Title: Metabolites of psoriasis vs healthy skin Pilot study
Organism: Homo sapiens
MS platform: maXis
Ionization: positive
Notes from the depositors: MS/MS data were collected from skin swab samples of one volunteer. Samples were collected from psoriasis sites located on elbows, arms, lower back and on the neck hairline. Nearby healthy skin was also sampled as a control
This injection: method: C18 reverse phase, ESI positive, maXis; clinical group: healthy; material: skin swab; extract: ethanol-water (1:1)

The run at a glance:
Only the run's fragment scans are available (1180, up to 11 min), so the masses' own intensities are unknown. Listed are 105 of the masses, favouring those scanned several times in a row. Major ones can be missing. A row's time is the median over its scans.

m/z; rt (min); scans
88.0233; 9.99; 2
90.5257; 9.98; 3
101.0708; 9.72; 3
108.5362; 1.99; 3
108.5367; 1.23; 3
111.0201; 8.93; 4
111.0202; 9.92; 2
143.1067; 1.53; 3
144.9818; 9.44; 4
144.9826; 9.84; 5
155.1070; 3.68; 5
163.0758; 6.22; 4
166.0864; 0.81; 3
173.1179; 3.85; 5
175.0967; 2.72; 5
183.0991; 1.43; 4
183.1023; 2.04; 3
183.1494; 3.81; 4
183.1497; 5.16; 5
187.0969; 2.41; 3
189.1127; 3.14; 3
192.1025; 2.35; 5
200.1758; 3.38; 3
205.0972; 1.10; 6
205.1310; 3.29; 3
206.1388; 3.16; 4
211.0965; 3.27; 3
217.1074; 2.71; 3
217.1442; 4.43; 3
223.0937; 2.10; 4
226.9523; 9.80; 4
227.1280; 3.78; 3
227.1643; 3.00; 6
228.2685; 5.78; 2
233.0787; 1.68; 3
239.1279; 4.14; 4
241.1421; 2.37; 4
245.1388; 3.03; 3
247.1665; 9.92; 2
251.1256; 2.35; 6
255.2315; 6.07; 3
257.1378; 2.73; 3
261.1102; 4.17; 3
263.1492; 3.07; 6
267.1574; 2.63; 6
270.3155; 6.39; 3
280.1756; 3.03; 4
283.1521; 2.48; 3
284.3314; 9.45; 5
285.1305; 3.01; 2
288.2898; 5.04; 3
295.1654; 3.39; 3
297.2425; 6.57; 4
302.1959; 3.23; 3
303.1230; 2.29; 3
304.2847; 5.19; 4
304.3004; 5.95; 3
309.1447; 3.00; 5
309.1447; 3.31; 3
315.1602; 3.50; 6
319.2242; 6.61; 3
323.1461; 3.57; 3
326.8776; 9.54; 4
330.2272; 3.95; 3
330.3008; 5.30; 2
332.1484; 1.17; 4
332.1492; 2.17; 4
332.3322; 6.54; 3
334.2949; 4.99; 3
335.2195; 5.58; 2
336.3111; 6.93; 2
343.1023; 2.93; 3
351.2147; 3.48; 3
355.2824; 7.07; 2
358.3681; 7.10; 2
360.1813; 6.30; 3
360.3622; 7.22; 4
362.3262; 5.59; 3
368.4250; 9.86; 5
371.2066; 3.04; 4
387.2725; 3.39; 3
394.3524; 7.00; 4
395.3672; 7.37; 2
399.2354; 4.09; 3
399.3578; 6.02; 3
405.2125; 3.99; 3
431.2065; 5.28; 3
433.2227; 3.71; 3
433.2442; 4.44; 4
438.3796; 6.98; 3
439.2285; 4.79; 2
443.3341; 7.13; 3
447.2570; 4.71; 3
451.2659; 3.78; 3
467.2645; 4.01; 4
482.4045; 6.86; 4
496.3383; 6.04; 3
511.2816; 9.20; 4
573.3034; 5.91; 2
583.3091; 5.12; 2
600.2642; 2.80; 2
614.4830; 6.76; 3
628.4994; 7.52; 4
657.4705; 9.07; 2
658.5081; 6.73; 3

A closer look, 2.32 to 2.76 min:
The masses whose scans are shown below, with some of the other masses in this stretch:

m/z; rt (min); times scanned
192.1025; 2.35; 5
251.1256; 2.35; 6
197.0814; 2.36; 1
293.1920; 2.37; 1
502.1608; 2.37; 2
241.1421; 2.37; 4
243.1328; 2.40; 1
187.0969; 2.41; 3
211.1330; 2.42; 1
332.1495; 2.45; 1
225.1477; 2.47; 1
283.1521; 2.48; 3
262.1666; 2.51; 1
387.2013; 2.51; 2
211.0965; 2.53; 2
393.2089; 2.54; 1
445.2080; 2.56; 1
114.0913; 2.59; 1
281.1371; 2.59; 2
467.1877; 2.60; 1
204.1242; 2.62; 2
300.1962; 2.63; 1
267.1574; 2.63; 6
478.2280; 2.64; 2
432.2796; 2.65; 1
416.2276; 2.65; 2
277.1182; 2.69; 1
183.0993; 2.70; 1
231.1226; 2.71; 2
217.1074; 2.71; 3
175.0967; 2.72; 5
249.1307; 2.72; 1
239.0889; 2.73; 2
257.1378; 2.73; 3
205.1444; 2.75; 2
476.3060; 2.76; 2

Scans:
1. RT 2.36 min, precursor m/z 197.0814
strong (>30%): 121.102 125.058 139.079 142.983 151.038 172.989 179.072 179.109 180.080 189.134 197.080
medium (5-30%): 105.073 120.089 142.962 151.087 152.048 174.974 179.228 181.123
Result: Ion formula probably C10H13O4+. Much of the strong signal is not assigned to this ion.

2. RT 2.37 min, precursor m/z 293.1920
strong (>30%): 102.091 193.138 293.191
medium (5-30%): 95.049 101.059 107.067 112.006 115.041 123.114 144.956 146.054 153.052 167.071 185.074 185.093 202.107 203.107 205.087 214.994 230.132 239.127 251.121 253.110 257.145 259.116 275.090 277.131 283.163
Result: By mass alone: 95.049 C6H7O+. No confident formula. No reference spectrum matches.

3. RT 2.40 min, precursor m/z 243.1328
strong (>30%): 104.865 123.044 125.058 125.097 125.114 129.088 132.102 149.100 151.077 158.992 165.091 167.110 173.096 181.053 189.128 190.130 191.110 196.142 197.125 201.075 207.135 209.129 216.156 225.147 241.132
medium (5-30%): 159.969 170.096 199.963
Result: By mass alone: 132.102 C6H14NO2+. No confident formula. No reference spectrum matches.

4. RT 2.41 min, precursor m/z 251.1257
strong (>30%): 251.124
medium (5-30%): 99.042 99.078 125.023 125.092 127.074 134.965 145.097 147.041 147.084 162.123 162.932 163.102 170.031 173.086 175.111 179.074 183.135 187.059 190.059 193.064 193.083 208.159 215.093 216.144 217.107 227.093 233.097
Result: Ion formula probably C12H20NaO4+. This scan alone may not settle the call. Much of the strong signal is not assigned to this ion.

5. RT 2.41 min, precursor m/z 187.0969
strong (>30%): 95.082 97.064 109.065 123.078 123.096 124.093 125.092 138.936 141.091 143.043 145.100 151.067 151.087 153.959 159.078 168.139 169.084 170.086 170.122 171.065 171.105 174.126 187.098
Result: Ion formula C9H15O4+; adduct and structure open. Much of the strong signal is not assigned to this ion.

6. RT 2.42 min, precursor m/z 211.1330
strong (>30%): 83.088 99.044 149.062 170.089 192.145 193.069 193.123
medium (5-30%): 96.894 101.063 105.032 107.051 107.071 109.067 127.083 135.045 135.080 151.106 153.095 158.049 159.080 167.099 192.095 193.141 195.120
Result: C12H19O3+; most likely C12H18O3 as [M+H]+. No structure assigned. Much of the strong signal is not assigned to this ion.

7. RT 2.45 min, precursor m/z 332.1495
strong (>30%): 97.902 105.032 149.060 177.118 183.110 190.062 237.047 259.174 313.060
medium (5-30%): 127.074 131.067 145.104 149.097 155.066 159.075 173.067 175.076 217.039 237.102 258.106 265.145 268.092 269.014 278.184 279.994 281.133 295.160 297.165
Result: Ion formula probably C18H22NO5+. Much of the strong signal is not assigned to this ion.

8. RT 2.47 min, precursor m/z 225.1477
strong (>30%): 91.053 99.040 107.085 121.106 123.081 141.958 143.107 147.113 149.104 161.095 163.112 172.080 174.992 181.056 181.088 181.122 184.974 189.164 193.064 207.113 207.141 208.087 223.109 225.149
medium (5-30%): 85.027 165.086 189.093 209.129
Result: Ion formula probably C13H21O3+. This scan alone may not settle the call. Much of the strong signal is not assigned to this ion.

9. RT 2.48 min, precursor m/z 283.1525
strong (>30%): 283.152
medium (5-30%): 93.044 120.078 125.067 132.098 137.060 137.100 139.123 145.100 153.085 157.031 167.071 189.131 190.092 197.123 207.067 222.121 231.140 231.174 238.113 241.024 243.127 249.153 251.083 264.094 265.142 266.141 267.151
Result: Precursor loses H2O to 265.142. By mass alone: 139.123 C8H15N2+, 93.044 C5H5N2+. No confident formula. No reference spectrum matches.

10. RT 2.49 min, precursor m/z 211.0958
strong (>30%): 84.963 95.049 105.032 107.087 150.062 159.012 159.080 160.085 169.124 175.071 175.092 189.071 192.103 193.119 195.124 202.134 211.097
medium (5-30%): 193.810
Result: Ion formula probably C11H15O4+. This scan alone may not settle the call. Much of the strong signal is not assigned to this ion.

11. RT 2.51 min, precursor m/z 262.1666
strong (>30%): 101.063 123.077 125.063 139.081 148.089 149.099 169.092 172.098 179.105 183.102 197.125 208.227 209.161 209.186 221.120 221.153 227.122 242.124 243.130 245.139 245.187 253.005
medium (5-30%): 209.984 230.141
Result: Precursor loses NH3 to 245.139, CH4O to 230.141. No confident formula. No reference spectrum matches.

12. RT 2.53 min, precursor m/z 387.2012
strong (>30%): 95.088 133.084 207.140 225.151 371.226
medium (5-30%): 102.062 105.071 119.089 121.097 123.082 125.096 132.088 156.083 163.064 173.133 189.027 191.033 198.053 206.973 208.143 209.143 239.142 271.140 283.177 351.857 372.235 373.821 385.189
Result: Ion formula probably C19H31O8+. Much of the strong signal is not assigned to this ion.

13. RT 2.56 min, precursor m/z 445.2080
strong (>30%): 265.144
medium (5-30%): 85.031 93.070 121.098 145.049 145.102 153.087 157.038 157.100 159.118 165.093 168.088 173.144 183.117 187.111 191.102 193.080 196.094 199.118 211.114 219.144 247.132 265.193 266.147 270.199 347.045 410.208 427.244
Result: Likely dihydrophaseic acid 4-O-glucoside, CC(C=CC1(O)C2(C)COC1(C)CC(OC1OC(CO)C(O)C(O)C1O)C2)=CC(=O)O or a close isomer (C21H32O10, [M+H]+). Estimated probability 0.80. Likely class: Prenol lipids.
Peak assignments: 93.070 = C7H9+ | 145.049 = C6H9O4+ | 145.102 = C11H13+ | 157.100 = C12H13+ | 159.118 = C12H15+ | 183.117 = C14H15+ | 187.111 = C13H15O+ | 247.132 = C15H19O3+ | 265.144 = C15H21O4+ | 270.199 = C19H26O+•

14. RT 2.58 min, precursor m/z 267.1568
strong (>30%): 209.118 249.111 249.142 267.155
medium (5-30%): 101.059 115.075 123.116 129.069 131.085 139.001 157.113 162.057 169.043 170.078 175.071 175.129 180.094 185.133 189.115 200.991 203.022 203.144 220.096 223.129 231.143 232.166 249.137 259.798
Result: By mass alone: 131.085 C10H11+, 123.116 C9H15+, 115.075 C6H11O2+. No confident formula. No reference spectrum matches.

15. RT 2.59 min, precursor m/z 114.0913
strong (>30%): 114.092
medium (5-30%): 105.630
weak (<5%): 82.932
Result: Ion formula probably C6H12NO+. This scan alone may not settle the call.

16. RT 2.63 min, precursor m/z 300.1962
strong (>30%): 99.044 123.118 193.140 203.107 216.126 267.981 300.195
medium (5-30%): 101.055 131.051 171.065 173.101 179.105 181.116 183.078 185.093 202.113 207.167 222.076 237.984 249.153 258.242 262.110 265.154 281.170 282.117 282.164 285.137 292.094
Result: Ion formula probably C19H26NO2+. Much of the strong signal is not assigned to this ion.

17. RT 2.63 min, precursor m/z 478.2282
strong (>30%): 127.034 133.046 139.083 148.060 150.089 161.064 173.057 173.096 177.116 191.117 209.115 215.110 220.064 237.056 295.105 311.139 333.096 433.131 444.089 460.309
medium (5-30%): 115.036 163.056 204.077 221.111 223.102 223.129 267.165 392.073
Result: Ion formula C21H36NO11+; adduct and structure open. This scan alone may not settle the call.

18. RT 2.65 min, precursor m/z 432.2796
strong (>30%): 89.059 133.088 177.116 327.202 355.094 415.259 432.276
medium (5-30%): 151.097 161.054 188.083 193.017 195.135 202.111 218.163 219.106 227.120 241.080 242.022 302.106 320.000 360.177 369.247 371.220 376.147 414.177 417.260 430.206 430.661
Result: By mass alone: 151.097 C6H15O4+, 89.059 C4H9O2+. No confident formula. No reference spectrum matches.

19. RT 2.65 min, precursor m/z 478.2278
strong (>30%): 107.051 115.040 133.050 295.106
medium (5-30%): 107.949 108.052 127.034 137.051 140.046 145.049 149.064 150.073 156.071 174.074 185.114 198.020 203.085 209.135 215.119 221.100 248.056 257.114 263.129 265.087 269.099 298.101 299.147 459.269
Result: Ion formula C21H36NO11+; adduct and structure open. This scan alone may not settle the call. Much of the strong signal is not assigned to this ion.

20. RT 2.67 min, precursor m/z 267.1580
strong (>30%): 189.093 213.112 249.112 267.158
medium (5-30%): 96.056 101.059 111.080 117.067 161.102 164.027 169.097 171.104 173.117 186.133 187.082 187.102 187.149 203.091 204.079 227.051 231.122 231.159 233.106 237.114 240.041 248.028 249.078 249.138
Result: By mass alone: 173.117 C9H17O3+. No confident formula. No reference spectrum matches.

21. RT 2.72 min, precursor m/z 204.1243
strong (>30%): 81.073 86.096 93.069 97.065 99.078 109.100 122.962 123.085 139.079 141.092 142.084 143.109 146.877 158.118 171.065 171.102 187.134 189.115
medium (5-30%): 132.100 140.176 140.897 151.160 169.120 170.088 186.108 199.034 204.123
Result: Ion formula probably C9H18NO4+. This scan alone may not settle the call. Much of the strong signal is not assigned to this ion.

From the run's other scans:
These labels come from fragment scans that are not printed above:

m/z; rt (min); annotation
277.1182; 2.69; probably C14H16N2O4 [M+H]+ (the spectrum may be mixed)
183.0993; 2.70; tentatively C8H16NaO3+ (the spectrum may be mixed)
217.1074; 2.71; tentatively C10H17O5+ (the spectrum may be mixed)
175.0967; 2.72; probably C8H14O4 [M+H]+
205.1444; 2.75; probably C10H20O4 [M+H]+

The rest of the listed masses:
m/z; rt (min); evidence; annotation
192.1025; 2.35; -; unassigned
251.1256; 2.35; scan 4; tentatively C12H20NaO4+ (the spectrum may be mixed)
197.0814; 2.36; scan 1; tentatively C10H13O4+ (the spectrum may be mixed)
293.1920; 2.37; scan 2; unassigned
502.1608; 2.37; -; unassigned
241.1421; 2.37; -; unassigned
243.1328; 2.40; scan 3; unassigned
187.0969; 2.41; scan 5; probably C9H15O4+ (the spectrum may be mixed)
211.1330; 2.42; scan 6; probably C12H18O3 [M+H]+ (the spectrum may be mixed)
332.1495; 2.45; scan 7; tentatively C18H22NO5+ (the spectrum may be mixed)
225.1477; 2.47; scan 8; tentatively C13H21O3+ (the spectrum may be mixed)
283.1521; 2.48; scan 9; unassigned
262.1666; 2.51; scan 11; unassigned
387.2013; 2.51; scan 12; tentatively C19H31O8+ (the spectrum may be mixed)
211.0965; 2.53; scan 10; tentatively C11H15O4+ (the spectrum may be mixed)
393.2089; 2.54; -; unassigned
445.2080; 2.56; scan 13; likely dihydrophaseic acid 4-O-glucoside or an isomer, C21H32O10 [M+H]+
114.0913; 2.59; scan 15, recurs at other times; tentatively C6H12NO+ (perhaps background, or a peak's tail)
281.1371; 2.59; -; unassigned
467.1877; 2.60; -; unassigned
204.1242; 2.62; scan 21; tentatively C9H18NO4+ (the spectrum may be mixed)
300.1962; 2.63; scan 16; tentatively C19H26NO2+ (the spectrum may be mixed)
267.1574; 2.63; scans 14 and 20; unassigned
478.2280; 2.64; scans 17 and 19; probably C21H36NO11+
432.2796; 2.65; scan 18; unassigned
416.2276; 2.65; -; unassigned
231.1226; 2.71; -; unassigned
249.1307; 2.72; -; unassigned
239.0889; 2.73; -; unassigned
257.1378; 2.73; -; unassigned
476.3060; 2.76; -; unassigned